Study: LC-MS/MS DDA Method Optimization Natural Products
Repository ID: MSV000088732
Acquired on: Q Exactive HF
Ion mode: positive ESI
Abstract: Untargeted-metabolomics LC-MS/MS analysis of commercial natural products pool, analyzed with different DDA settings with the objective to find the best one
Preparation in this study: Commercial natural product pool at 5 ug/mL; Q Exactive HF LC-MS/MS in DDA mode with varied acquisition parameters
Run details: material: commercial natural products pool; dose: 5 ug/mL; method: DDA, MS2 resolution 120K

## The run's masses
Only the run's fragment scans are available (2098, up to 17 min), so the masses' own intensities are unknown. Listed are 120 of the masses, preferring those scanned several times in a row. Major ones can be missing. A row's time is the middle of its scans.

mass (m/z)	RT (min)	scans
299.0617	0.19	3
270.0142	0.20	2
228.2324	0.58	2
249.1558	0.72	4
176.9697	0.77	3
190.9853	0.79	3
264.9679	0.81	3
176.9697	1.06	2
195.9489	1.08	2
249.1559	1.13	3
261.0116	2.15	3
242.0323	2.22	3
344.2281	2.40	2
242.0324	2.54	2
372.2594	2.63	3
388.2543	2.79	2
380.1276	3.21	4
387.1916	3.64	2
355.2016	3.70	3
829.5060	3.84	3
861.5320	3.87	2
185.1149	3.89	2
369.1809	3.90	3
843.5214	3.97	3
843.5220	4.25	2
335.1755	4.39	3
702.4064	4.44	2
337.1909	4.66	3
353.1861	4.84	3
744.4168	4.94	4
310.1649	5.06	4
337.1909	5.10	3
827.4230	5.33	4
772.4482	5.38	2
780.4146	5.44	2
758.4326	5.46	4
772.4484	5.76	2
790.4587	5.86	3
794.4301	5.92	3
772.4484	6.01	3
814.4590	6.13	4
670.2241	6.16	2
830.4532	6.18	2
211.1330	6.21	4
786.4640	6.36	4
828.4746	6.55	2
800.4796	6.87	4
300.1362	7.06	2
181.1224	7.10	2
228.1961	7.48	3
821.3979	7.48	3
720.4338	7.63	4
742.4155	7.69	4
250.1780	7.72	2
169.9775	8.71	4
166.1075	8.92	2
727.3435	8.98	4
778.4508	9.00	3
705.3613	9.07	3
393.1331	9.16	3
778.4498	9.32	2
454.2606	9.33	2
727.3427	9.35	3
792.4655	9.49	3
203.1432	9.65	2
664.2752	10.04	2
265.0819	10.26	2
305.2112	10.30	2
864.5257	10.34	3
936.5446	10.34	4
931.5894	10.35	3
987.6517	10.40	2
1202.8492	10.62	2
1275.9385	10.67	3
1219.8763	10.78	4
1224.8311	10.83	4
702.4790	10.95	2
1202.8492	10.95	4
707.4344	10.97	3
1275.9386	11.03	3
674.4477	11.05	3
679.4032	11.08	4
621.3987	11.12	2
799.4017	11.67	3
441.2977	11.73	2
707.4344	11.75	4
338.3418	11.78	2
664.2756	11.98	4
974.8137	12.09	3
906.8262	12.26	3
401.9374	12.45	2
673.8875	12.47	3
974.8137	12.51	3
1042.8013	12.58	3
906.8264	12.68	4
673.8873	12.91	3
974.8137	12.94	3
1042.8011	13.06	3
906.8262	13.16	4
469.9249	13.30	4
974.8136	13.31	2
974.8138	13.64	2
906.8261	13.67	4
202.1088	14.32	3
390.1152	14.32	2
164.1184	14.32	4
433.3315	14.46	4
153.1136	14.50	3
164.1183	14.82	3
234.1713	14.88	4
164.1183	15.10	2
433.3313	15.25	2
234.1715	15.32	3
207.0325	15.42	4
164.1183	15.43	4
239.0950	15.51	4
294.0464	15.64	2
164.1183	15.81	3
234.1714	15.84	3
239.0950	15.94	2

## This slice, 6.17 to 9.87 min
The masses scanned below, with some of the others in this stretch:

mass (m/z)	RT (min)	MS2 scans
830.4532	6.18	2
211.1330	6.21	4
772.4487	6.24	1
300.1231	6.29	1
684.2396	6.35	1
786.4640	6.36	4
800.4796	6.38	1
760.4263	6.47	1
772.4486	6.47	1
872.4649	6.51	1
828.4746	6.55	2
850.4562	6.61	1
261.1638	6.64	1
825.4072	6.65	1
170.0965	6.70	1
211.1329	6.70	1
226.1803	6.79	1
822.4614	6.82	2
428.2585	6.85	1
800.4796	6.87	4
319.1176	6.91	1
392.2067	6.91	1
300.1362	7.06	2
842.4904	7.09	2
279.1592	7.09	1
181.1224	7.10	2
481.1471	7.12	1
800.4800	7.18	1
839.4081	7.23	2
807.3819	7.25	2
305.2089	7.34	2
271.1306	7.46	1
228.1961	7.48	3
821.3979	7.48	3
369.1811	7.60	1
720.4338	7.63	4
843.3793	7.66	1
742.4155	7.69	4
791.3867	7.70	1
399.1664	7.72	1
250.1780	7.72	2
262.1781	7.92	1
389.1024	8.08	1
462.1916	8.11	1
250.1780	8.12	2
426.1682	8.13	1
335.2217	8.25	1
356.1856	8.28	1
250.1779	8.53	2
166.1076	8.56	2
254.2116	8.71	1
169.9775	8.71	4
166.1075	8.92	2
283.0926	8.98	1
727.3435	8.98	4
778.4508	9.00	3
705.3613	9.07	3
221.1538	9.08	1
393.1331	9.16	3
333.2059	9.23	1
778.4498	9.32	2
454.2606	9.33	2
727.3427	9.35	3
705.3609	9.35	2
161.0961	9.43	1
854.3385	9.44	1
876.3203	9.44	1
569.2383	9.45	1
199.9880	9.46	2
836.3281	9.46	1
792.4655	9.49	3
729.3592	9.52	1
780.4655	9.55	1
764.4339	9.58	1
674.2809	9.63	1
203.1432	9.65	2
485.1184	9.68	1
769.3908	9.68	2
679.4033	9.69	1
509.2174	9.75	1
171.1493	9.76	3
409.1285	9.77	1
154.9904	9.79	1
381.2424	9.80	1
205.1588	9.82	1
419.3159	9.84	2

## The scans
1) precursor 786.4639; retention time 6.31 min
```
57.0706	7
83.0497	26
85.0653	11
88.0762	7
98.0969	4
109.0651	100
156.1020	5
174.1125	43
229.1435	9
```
C40H67NO14, seen as [M+H]+. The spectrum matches Turimycin H-5, CC(C)CC(=O)OC1C(C)OC(OC2C(C)OC(OC3C(CC=O)CC(C)C(O)C=CC=CCC(C)OC(=O)CC(O)C3OC)C(O)C2N(C)C)CC1(C)O (MSI level 2).
Assigned peaks: 57.0706: C4H9+ from *CC(C)C; 83.0497: C5H7O+; 85.0653: C5H9O+ from *C(=O)CC(C)C; 88.0762: C4H10NO+; 98.0969: C6H12N+; 109.0651: C7H9O+; 156.1020: C8H14NO2+; 174.1125: C8H16NO3+; 229.1435: C12H21O4+ from *C1CC(C)(O)C(OC(=O)CC(C)C)C(C)O1

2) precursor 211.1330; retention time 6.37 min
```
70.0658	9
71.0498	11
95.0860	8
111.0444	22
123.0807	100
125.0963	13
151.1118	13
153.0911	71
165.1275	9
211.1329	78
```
Composition C12H19O3+; not identified further.
Assigned peaks: 71.0498: C4H7O+; 95.0860: C7H11+; 111.0444: C6H7O2+; 123.0807: C8H11O+; 125.0963: C8H13O+; 151.1118: C10H15O+; 153.0911: C9H13O2+; 165.1275: C11H17O+; 211.1329: precursor

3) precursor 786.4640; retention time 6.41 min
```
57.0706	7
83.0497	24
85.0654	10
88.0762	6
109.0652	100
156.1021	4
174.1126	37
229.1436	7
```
Neutral formula C40H67NO14 ([M+H]+); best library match Turimycin H-5, SMILES O1C(=O)CC(O)C(OC)C(OC2OC(C)C(OC3CC(C)(O)C(OC(=O)CC(C)C)C(C)O3)C(N(C)C)C2O)C(CC=O)CC(C)C(O)C=CC=CCC1C. Isomers are not excluded.
Assigned peaks: 57.0706: C4H9+ from *CC(C)C; 83.0497: C5H7O+; 85.0654: C5H9O+ from *C(=O)CC(C)C; 88.0762: C4H10NO+; 109.0652: C7H9O+; 156.1021: C8H14NO2+; 174.1126: C8H16NO3+; 229.1436: C12H21O4+ from *C1CC(C)(O)C(OC(=O)CC(C)C)C(C)O1

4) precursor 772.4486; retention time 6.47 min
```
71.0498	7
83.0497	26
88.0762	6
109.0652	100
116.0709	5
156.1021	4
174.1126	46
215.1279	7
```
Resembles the [M+H]+ spectrum of Turimycin H-5 (COC1C(O)CC(=O)OC(C)CC=CC=CC(O)C(C)CC(CC=O)C1OC1OC(C)C(OC2CC(C)(O)C(OC(=O)CC(C)C)C(C)O2)C(N(C)C)C1O, m/z 786.4634); the precursor differs by -CH2. Formula C39H65NO14, [M+H]+. Most simply one CH2 fewer (demethylated form or lower homolog), position undetermined.
Assigned peaks: 71.0498: C4H7O+; 83.0497: C5H7O+; 88.0762: C4H10NO+; 109.0652: C7H9O+; 116.0709: C5H10NO2+; 156.1021: C8H14NO2+; 174.1126: C8H16NO3+; 215.1279: C11H19O4+

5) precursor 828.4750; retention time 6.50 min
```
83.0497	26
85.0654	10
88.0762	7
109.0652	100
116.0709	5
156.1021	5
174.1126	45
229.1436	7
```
[M+H]+, C42H69NO15, COC1C(OC(C)=O)CC(=O)OC(C)CC=CC=CC(O)C(C)CC(CC=O)C1OC1OC(C)C(OC2CC(C)(O)C(OC(=O)CC(C)C)C(C)O2)C(N(C)C)C1O, josamycin [level 2].
Assigned peaks: 83.0497: C5H7O+; 85.0654: C5H9O+ from *C(=O)CC(C)C; 88.0762: C4H10NO+; 109.0652: C7H9O+; 116.0709: C5H10NO2+; 156.1021: C8H14NO2+; 174.1126: C8H16NO3+; 229.1436: C12H21O4+ from *C1CC(C)(O)C(OC(=O)CC(C)C)C(C)O1

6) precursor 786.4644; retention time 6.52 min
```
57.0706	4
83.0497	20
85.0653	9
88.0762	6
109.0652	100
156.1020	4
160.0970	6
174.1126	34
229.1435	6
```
C40H67NO14, seen as [M+H]+. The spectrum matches Turimycin H-5, COC1C(O)CC(=O)OC(C)CC=CC=CC(O)C(C)CC(CC=O)C1OC1OC(C)C(OC2CC(C)(O)C(OC(=O)CC(C)C)C(C)O2)C(N(C)C)C1O (MSI level 2).
Assigned peaks: 57.0706: C4H9+ from *CC(C)C; 83.0497: C5H7O+; 85.0653: C5H9O+ from *C(=O)CC(C)C; 88.0762: C4H10NO+; 109.0652: C7H9O+; 156.1020: C8H14NO2+; 174.1126: C8H16NO3+; 229.1435: C12H21O4+ from *C1CC(C)(O)C(OC(=O)CC(C)C)C(C)O1

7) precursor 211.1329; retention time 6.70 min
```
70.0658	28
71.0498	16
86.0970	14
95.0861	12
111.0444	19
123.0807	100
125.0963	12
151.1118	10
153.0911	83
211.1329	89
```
The ion is best explained as C12H19O3+.
Assigned peaks: 71.0498: C4H7O+; 95.0861: C7H11+; 111.0444: C6H7O2+; 123.0807: C8H11O+; 125.0963: C8H13O+; 151.1118: C10H15O+; 153.0911: C9H13O2+; 211.1329: precursor

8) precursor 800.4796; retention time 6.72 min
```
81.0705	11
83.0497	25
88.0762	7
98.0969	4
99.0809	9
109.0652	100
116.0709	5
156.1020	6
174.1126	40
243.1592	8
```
Level 3: related to the [M+H]+ ion of Turimycin H-5, COC1C(O)CC(=O)OC(C)CC=CC=CC(O)C(C)CC(CC=O)C1OC1OC(C)C(OC2CC(C)(O)C(OC(=O)CC(C)C)C(C)O2)C(N(C)C)C1O, with +CH2 (+14.0157 Da). So [M+H]+ of C41H69NO14. Probably one more CH2 (methylated form or homolog); the site is not known.
Assigned peaks: 81.0705: C6H9+; 83.0497: C5H7O+; 88.0762: C4H10NO+; 98.0969: C6H12N+; 99.0809: C6H11O+; 109.0652: C7H9O+; 116.0709: C5H10NO2+; 156.1020: C8H14NO2+; 174.1126: C8H16NO3+; 243.1592: C13H23O4+

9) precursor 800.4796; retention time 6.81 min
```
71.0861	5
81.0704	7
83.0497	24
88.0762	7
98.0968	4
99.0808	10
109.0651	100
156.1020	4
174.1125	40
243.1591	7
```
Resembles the [M+H]+ spectrum of Turimycin H-5 (COC1C(O)CC(=O)OC(C)CC=CC=CC(O)C(C)CC(CC=O)C1OC1OC(C)C(OC2CC(C)(O)C(OC(=O)CC(C)C)C(C)O2)C(N(C)C)C1O, m/z 786.4634); the precursor differs by +CH2. Ion C41H70NO14+, neutral C41H69NO14. Most simply one more CH2 (methylated form or homolog), position undetermined.
Assigned peaks: 71.0861: C5H11+; 81.0704: C6H9+; 83.0497: C5H7O+; 88.0762: C4H10NO+; 98.0968: C6H12N+; 99.0808: C6H11O+; 109.0651: C7H9O+; 156.1020: C8H14NO2+; 174.1125: C8H16NO3+; 243.1591: C13H23O4+

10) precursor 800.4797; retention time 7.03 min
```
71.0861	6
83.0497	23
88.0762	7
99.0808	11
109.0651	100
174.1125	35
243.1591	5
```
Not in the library, but it fragments like Turimycin H-5 (COC1C(O)CC(=O)OC(C)CC=CC=CC(O)C(C)CC(CC=O)C1OC1OC(C)C(OC2CC(C)(O)C(OC(=O)CC(C)C)C(C)O2)C(N(C)C)C1O) offset by +14.0157 = +CH2. Ion C41H70NO14+, neutral C41H69NO14. Reads as one more CH2 (methylated form or homolog).
Assigned peaks: 71.0861: C5H11+; 83.0497: C5H7O+; 88.0762: C4H10NO+; 99.0808: C6H11O+; 109.0651: C7H9O+; 174.1125: C8H16NO3+; 243.1591: C13H23O4+

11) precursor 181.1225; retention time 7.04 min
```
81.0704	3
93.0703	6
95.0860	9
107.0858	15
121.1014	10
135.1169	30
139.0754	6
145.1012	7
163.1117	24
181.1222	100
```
Putatively Dihydroactinidiolide (C11H16O2, [M+H]+): CC1(C)CCCC2(C)OC(=O)C=C12 No standard was run, so an isomer is possible. (Organoheterocyclic compounds / Benzofurans).
Assigned peaks: 81.0704: C6H9+; 93.0703: C7H9+; 95.0860: C7H11+; 107.0858: C8H11+; 121.1014: C9H13+; 135.1169: C10H15+; 139.0754: C8H11O2+; 145.1012: C11H13+; 163.1117: C11H15O+; 181.1222: precursor

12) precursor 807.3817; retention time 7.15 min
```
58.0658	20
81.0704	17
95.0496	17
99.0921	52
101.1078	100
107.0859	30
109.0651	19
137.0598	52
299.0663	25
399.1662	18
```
Composition C42H55N4O12+; not identified further. Likely class: Naphthofurans.
Assigned peaks: 58.0658: C3H8N+; 81.0704: C6H9+; 95.0496: C6H7O+; 99.0921: C5H11N2+; 101.1078: C5H13N2+; 107.0859: C8H11+; 109.0651: C7H9O+; 137.0598: C8H9O2+; 299.0663: C15H11N2O5+

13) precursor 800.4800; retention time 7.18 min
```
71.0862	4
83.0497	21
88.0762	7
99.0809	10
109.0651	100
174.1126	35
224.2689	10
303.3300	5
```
Likely formula C41H69NO14 ([M+H]+, ion C41H70NO14+). Likely class: Fatty Acyls.
Assigned peaks: 71.0862: C5H11+; 83.0497: C5H7O+; 88.0762: C4H10NO+; 99.0809: C6H11O+; 109.0651: C7H9O+; 174.1126: C8H16NO3+

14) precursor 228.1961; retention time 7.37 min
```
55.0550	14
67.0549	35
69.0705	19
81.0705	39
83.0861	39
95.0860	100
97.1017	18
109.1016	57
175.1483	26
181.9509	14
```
Composition C13H26NO2+; not identified further.
Assigned peaks: 55.0550: C4H7+; 67.0549: C5H7+; 69.0705: C5H9+; 81.0705: C6H9+; 83.0861: C6H11+; 95.0860: C7H11+; 97.1017: C7H13+; 109.1016: C8H13+; 175.1483: C13H19+

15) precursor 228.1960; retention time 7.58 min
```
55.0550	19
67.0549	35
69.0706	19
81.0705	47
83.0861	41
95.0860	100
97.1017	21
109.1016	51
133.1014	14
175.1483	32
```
Composition C13H26NO2+; not identified further. Likely class: Fatty Acyls.
Assigned peaks: 55.0550: C4H7+; 67.0549: C5H7+; 69.0706: C5H9+; 81.0705: C6H9+; 83.0861: C6H11+; 95.0860: C7H11+; 97.1017: C7H13+; 109.1016: C8H13+; 133.1014: C10H13+; 175.1483: C13H19+

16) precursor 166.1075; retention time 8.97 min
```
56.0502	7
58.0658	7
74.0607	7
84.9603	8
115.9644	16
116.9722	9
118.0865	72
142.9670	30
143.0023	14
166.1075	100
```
Composition C6H16NO4+; not identified further.
Candidates for C6H15NO4 [M+H]+, with the chance of each: 48% 2-hydroxy-N,N-bis(2-hydroxyethyl)ethanamine oxide, [O-][N+](CCO)(CCO)CCO; 52% none of these
Assigned peaks: 56.0502: C3H6N+; 58.0658: C3H8N+; 74.0607: C3H8NO+; 118.0865: C5H12NO2+; 166.1075: precursor

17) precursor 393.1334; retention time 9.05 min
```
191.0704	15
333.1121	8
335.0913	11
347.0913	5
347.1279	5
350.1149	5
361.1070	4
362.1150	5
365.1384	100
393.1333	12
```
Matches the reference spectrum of Tephrosin. Formula C23H22O7, ion [M+H-H2O]+, structure COc1cc2c(cc1OC)C1(O)C(=O)c3ccc4c(c3OC1CO2)C=CC(C)(C)O4. Ambiguous: Sarcolobine (COc1cc2c(cc1OC)C1(O)C(=O)c3ccc4c(c3OC1CO2)C1C(O4)C1(C)C) fits too.
Assigned peaks: 191.0704: C11H11O3+; 333.1121: C21H17O4+; 335.0913: C20H15O5+; 347.0913: C21H15O5+; 347.1279: C22H19O4+; 361.1070: C22H17O5+; 365.1384: C22H21O5+; 393.1333: precursor

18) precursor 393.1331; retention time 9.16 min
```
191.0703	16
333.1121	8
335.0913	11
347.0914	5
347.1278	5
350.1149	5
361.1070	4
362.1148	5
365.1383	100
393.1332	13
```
Neutral formula C23H22O7 ([M+H-H2O]+); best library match Tephrosin, SMILES COc1cc2c(cc1OC)C1(O)C(=O)c3ccc4c(c3OC1CO2)C=CC(C)(C)O4. The spectrum does not separate it from Sarcolobine (COc1cc2c(cc1OC)C1(O)C(=O)c3ccc4c(c3OC1CO2)C1C(O4)C1(C)C).
Assigned peaks: 191.0703: C11H11O3+; 333.1121: C21H17O4+; 335.0913: C20H15O5+; 347.0914: C21H15O5+; 347.1278: C22H19O4+; 361.1070: C22H17O5+; 365.1383: C22H21O5+; 393.1332: precursor

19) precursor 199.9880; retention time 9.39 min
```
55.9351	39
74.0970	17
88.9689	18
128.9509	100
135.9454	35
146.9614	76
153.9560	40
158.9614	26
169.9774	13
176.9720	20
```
Likely inorganic or metal-containing ion.

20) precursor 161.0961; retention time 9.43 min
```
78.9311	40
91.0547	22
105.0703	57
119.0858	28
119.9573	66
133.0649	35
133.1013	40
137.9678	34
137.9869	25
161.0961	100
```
Composition C11H13O+; not identified further. A better scan would help confirm this.

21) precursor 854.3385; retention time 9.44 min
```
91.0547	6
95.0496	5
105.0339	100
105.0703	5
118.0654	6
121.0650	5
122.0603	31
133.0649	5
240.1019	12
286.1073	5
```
[M+H]+ of C47H51NO14; best candidate, uncertain: Paclitaxel, CC(=O)OC1C(=O)C2(C)C(O)CC3OCC3(OC(C)=O)C2C(OC(=O)c2ccccc2)C2(O)CC(OC(=O)C(O)C(NC(=O)c3ccccc3)c3ccccc3)C(C)=C1C2(C)C. Likely class: Prenol lipids.
Candidates for C47H51NO14 [M+H]+, with the chance of each: 53% Paclitaxel, CC(=O)OC1C(=O)C2(C)C(O)CC3OCC3(OC(C)=O)C2C(OC(=O)c2ccccc2)C2(O)CC(OC(=O)C(O)C(NC(=O)c3ccccc3)c3ccccc3)C(C)=C1C2(C)C; 5% CC(=O)OC1C(=O)C2(C)C(O)CC3OCC3(OC(=O)c3ccccc3)C2C(OC(C)=O)C2(O)CC(OC(=O)C(O)C(NC(=O)c3ccccc3)c3ccccc3)C(C)=C1C2(C)C; 42% none of these
Assigned peaks: 91.0547: C7H7+; 95.0496: C6H7O+; 105.0339: C7H5O+; 105.0703: C8H9+; 118.0654: C8H8N+; 121.0650: C8H9O+; 122.0603: C7H8NO+; 133.0649: C9H9O+; 240.1019: C15H14NO2+; 286.1073: C16H16NO4+

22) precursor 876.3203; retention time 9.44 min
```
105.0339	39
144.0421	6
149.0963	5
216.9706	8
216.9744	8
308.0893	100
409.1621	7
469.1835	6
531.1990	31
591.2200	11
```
Comes out with scan 21, and together they fit one molecule, C47H51NO14, as [M+H]+ there and [M+Na]+ here. [M+Na]+ of C47H51NO14; best candidate, uncertain: Paclitaxel, CC(=O)OC1C(=O)C2(C)C(O)CC3OCC3(OC(C)=O)C2C(OC(=O)c2ccccc2)C2(O)CC(OC(=O)C(O)C(NC(=O)c3ccccc3)c3ccccc3)C(C)=C1C2(C)C. Likely class: Prenol lipids.
Candidates for C47H51NO14 [M+Na]+, with the chance of each: 55% Paclitaxel, CC(=O)OC1C(=O)C2(C)C(O)CC3OCC3(OC(C)=O)C2C(OC(=O)c2ccccc2)C2(O)CC(OC(=O)C(O)C(NC(=O)c3ccccc3)c3ccccc3)C(C)=C1C2(C)C; 5% CC(=O)OC1C(=O)C2(C)C(O)CC3OCC3(OC(=O)c3ccccc3)C2C(OC(C)=O)C2(O)CC(OC(=O)C(O)C(NC(=O)c3ccccc3)c3ccccc3)C(C)=C1C2(C)C; 4% CC(=O)OC1C(=O)C2(C)C(O)CC(OC(C)=O)C3(CO3)C2C(OC(=O)c2ccccc2)C2(O)CC(OC(=O)C(O)C(NC(=O)c3ccccc3)c3ccccc3)C(C)=C1C2(C)C; 36% none of these
Assigned peaks: 105.0339: C7H5O+; 144.0421: C7H7NNaO+; 149.0963: C10H13O+; 308.0893: C16H15NNaO4+; 409.1621: C22H26NaO6+; 469.1835: C24H30NaO8+; 531.1990: C29H32NaO8+; 591.2200: C31H36NaO10+

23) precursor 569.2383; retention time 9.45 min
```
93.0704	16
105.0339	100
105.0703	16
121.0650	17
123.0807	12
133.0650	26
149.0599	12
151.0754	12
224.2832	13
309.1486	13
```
Composition C31H37O10+; not identified further.
Assigned peaks: 93.0704: C7H9+; 105.0339: C7H5O+; 105.0703: C8H9+; 121.0650: C8H9O+; 123.0807: C8H11O+; 133.0650: C9H9O+; 149.0599: C9H9O2+; 151.0754: C9H11O2+; 309.1486: C20H21O3+

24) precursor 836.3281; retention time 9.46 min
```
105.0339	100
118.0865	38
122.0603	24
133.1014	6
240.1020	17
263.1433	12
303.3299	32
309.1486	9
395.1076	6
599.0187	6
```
Appears at about the same time as scan 21, and together they fit one molecule, C47H51NO14, as [M+H]+ there and [M+H-H2O]+ here. The ion is then C47H50NO13+.
Candidates, with the chance of each: 19% Paclitaxel, CC(=O)OC1C(=O)C2(C)C(O)CC3OCC3(OC(C)=O)C2C(OC(=O)c2ccccc2)C2(O)CC(OC(=O)C(O)C(NC(=O)c3ccccc3)c3ccccc3)C(C)=C1C2(C)C as [M+H-H2O]+; 5% CC(=O)OC1C(=O)C2(C)C(O)CC3OCC3(OC(C)=O)C2C(OC(=O)c2ccccc2)C2(O)CC(OC(=O)C(OC(=O)c3ccccc3)C(N)c3ccccc3)C(C)=C1C2(C)C as [M+H-H2O]+; 3% C=C(C)C12CC(OC(=O)C(O)C(NC(=O)c3ccccc3)c3ccccc3)C(C)=C1C(OC(C)=O)C(=O)C1(C)C(O)CC3OCC3(OC(C)=O)C1C2OC(=O)c1ccccc1 as [M+H]+; 73% none of these
Assigned peaks: 105.0339: C7H5O+; 118.0865: C5H12NO2+; 122.0603: C7H8NO+; 133.1014: C10H13+; 240.1020: C15H14NO2+; 263.1433: C19H19O+; 309.1486: C20H21O3+; 395.1076: C29H15O2+

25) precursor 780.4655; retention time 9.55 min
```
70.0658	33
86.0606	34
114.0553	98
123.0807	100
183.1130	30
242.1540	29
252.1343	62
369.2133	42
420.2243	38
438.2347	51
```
Low-mass fragments fit 123.0807 C8H11O+, 114.0553 C5H8NO2+, 86.0606 C4H8NO+.

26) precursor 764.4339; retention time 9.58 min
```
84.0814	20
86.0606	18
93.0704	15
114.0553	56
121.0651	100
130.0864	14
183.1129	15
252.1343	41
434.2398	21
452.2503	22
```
Best ion formula, uncertain: C40H58N7O8+.
Assigned peaks: 84.0814: C5H10N+; 86.0606: C4H8NO+; 93.0704: C7H9+; 114.0553: C5H8NO2+; 121.0651: C8H9O+; 130.0864: C6H12NO2+; 183.1129: C9H15N2O2+; 252.1343: C12H18N3O3+; 434.2398: C21H32N5O5+; 452.2503: C21H34N5O6+

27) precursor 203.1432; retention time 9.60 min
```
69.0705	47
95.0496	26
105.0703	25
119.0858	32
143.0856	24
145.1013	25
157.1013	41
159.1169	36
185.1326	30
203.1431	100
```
Composition C14H19O+; not identified further.
Assigned peaks: 69.0705: C5H9+; 95.0496: C6H7O+; 105.0703: C8H9+; 119.0858: C9H11+; 143.0856: C11H11+; 145.1013: C11H13+; 157.1013: C12H13+; 159.1169: C12H15+; 185.1326: C14H17+; 203.1431: precursor

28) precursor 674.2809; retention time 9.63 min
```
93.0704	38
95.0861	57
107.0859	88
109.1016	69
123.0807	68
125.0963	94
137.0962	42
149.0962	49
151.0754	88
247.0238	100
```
Tentative formulas, best first: C34H44NO13+, score 0.56. Under C34H44NO13+: fragment formulas: 247.0238 C12H7O6+, 151.0754 C9H11O2+, 149.0962 C10H13O+, 137.0962 C9H13O+, 125.0963 C8H13O+, 123.0807 C8H11O+, 109.1016 C8H13+, 107.0859 C8H11+, 95.0861 C7H11+, 93.0704 C7H9+.

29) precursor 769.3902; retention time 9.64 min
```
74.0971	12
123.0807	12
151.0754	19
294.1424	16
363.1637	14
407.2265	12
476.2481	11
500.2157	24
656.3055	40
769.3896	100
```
Likely formula C41H56N2O12 ([M+H]+, ion C41H57N2O12+). A better scan would help confirm this.
Candidates for C41H56N2O12 [M+H]+, with the chance of each: 21% CCN(CC)C(=O)COc1cc2c(O)c3c(O)c(C)c4c(c13)C(=O)C(C)(OC=CC(OC)C(C)C(O)C(C)C(O)C(C)C(O)C(C)C=CC=C(C)C(=O)N2)O4; 5% CCCNCc1c2c(O)c3c(O)c(C)c4c(c3c1O)C(=O)C(C)(OC=CC(OC)C(C)C(OC(C)=O)C(C)C(O)C(C)C(O)C(C)C=CC=C(C)C(=O)N2)O4; 74% none of these
Assigned peaks: 74.0971: C4H12N+; 123.0807: C8H11O+; 151.0754: C9H11O2+; 500.2157: C26H32N2O8+•; 656.3055: C35H46NO11+; 769.3896: precursor

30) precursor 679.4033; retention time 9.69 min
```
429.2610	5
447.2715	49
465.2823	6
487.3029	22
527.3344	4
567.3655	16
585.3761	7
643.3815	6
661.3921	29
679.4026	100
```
[M+Na]+ of C35H60O11; a weak lead is Monensin B, COC(C(C)C(=O)O)C(C)C1OC2(CCC(C)(C3CCC(C)(C4OC(C5OC(O)(CO)C(C)CC5C)CC4C)O3)O2)CC(O)C1C or something close to it. Likely class: Fatty Acyls.
Candidates for C35H60O11 [M+Na]+, with the chance of each: 26% Monensin B, COC(C(C)C(=O)O)C(C)C1OC2(CCC(C)(C3CCC(C)(C4OC(C5OC(O)(CO)C(C)CC5C)CC4C)O3)O2)CC(O)C1C; 74% none of these
Assigned peaks: 429.2610: C24H38NaO5+; 447.2715: C24H40NaO6+; 465.2823: C24H42NaO7+; 487.3029: C27H44NaO6+; 527.3344: C30H48NaO6+; 585.3761: C33H54NaO7+; 661.3921: C35H58NaO10+; 679.4026: precursor

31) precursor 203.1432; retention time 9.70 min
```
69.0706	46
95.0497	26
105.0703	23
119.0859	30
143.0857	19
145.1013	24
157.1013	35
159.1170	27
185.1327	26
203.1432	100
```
Composition C14H19O+; not identified further.
Assigned peaks: 69.0706: C5H9+; 95.0497: C6H7O+; 105.0703: C8H9+; 119.0859: C9H11+; 143.0857: C11H11+; 145.1013: C11H13+; 157.1013: C12H13+; 159.1170: C12H15+; 185.1327: C14H17+; 203.1432: precursor

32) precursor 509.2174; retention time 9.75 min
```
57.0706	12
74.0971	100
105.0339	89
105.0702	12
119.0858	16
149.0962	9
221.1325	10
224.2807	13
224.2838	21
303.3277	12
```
Composition C29H33O8+; not identified further. A better scan would help confirm this. Some main peaks are unassigned, so the spectrum may be mixed.

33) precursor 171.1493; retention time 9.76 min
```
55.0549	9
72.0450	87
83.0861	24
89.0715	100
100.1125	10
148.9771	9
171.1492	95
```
Likely formula C9H18N2O ([M+H]+, ion C9H19N2O+).
Candidates for C9H18N2O [M+H]+, with the chance of each: 15% 3-Cyclohexyl-1,1-dimethylurea, CN(C)C(=O)NC1CCCCC1; 85% none of these
Assigned peaks: 55.0549: C4H7+; 72.0450: C3H6NO+; 83.0861: C6H11+; 89.0715: C3H9N2O+; 100.1125: C6H14N+; 171.1492: precursor

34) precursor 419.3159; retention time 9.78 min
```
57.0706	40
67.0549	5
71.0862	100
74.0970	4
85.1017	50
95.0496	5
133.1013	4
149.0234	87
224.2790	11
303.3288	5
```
Likely formula C26H42O4 ([M+H]+, ion C26H43O4+). Likely class: Benzene and substituted derivatives.
Assigned peaks: 57.0706: C4H9+; 67.0549: C5H7+; 71.0862: C5H11+; 85.1017: C6H13+; 95.0496: C6H7O+; 133.1013: C10H13+; 149.0234: C8H5O3+

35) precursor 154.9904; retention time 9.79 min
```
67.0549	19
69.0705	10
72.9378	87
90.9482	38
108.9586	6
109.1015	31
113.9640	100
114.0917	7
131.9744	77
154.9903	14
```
Likely iron adduct ion: FeC4H7N2O+.

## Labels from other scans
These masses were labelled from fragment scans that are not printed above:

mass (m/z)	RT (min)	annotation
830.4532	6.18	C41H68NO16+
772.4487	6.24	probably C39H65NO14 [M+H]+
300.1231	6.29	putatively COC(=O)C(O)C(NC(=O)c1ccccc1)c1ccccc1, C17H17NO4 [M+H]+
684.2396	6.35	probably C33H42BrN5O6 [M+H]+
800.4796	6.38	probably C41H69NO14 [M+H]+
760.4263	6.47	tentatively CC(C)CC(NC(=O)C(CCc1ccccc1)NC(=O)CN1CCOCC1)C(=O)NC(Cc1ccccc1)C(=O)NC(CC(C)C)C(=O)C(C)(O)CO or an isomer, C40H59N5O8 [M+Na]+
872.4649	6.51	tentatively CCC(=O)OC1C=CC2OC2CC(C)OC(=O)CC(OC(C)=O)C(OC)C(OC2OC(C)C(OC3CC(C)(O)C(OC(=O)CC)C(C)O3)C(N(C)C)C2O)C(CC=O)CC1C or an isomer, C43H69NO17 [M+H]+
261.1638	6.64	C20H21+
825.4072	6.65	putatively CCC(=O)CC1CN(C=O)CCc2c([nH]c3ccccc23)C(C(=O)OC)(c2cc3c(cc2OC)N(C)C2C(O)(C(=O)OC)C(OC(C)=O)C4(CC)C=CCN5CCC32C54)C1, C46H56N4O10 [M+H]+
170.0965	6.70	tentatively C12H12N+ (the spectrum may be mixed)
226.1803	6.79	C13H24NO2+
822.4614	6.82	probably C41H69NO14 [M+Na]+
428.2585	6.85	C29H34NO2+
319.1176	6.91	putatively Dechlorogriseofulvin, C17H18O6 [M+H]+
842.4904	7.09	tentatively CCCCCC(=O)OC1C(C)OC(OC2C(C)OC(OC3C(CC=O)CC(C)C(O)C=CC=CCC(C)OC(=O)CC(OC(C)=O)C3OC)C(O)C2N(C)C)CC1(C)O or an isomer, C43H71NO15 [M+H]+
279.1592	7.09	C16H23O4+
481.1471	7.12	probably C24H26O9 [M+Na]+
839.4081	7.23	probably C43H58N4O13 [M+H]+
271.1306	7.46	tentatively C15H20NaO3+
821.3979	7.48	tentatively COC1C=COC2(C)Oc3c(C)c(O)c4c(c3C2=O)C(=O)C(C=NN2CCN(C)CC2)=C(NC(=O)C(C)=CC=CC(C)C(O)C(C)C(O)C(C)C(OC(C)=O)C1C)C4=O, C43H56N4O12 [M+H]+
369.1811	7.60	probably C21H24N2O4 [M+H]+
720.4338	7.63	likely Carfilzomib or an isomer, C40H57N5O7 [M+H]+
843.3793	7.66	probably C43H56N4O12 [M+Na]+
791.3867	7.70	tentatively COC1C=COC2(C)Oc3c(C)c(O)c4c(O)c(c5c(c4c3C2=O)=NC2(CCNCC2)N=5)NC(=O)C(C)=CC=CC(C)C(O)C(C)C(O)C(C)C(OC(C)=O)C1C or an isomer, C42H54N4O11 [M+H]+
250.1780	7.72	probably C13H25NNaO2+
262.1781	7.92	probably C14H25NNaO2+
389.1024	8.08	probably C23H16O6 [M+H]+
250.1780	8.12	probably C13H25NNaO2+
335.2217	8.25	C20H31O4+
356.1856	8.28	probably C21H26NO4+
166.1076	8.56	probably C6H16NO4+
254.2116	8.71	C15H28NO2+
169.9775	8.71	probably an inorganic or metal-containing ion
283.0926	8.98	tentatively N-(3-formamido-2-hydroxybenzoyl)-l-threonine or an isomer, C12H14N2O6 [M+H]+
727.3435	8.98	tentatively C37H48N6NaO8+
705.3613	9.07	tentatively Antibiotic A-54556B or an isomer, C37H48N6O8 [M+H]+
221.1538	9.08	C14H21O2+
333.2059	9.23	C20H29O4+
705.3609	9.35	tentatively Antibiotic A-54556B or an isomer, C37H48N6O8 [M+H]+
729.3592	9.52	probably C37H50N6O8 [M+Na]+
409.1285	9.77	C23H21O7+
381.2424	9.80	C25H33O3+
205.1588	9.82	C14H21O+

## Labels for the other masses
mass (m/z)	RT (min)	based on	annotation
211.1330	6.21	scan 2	C12H19O3+
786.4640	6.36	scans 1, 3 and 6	putatively Turimycin H-5, C40H67NO14 [M+H]+
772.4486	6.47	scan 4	probably C39H65NO14 [M+H]+
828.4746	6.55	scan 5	putatively josamycin, C42H69NO15 [M+H]+
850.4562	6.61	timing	probably [M+Na]+ of the molecule that gives 828.4746 (putatively josamycin)
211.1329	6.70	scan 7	C12H19O3+
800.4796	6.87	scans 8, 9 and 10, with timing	probably [M+H]+ of the molecule that gives 822.4614 (C41H69NO14)
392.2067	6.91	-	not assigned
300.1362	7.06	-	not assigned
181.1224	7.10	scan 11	putatively Dihydroactinidiolide, C11H16O2 [M+H]+
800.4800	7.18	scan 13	probably C41H69NO14 [M+H]+
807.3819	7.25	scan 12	C42H55N4O12+
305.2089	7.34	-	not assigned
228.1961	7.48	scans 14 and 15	C13H26NO2+
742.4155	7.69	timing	probably [M+Na]+ of the molecule that gives 720.4338 (likely Carfilzomib or an isomer)
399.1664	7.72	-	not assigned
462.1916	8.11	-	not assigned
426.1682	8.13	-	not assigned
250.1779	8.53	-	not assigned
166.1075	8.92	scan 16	C6H16NO4+
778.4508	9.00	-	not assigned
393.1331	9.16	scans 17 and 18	putatively Tephrosin or an isomer, C23H22O7 [M+H-H2O]+
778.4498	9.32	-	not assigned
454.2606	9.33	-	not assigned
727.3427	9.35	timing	probably [M+Na]+ of the molecule that gives 705.3609 (tentatively Antibiotic A-54556B or an isomer)
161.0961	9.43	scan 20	probably C11H13O+
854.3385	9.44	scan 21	tentatively Paclitaxel, C47H51NO14 [M+H]+
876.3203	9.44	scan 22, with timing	probably [M+Na]+ of the molecule that gives 854.3385 (tentatively Paclitaxel)
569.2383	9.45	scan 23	C31H37O10+
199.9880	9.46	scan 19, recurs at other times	probably an inorganic or metal-containing ion (perhaps background, or a peak's tail)
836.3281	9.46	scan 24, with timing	probably [M+H-H2O]+ of the molecule that gives 854.3385 (tentatively Paclitaxel)
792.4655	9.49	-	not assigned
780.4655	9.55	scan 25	not assigned
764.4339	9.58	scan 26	tentatively C40H58N7O8+
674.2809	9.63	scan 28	not assigned
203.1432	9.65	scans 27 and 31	C14H19O+
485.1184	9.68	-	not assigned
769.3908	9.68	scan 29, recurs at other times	probably C41H56N2O12 [M+H]+ (perhaps background, or a peak's tail)
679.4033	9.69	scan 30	tentatively Monensin B or an isomer, C35H60O11 [M+Na]+
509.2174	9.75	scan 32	probably C29H33O8+ (the spectrum may be mixed)
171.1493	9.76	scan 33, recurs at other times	probably C9H18N2O [M+H]+ (perhaps background, or a peak's tail)
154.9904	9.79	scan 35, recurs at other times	probably an iron adduct ion (perhaps background, or a peak's tail)
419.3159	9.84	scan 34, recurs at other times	probably C26H42O4 [M+H]+ (perhaps background, or a peak's tail)

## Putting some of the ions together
- At 6.55 min, 2 masses probably come from one molecule, putatively josamycin (C42H69NO15): 828.4746 [M+H]+ and 850.4562 [M+Na]+.
- At 6.82 min, 2 masses probably come from one molecule, C41H69NO14: 822.4614 [M+Na]+ and 800.4796 [M+H]+.
- At 7.63 min, 2 masses probably come from one molecule, likely Carfilzomib or an isomer (C40H57N5O7): 720.4338 [M+H]+ and 742.4155 [M+Na]+.
- At 9.35 min, 2 masses probably come from one molecule, tentatively Antibiotic A-54556B or an isomer (C37H48N6O8): 705.3609 [M+H]+ and 727.3427 [M+Na]+.
- At 9.44 min, 3 masses probably come from one molecule, tentatively Paclitaxel (C47H51NO14): 854.3385 [M+H]+, 876.3203 [M+Na]+ and 836.3281 [M+H-H2O]+.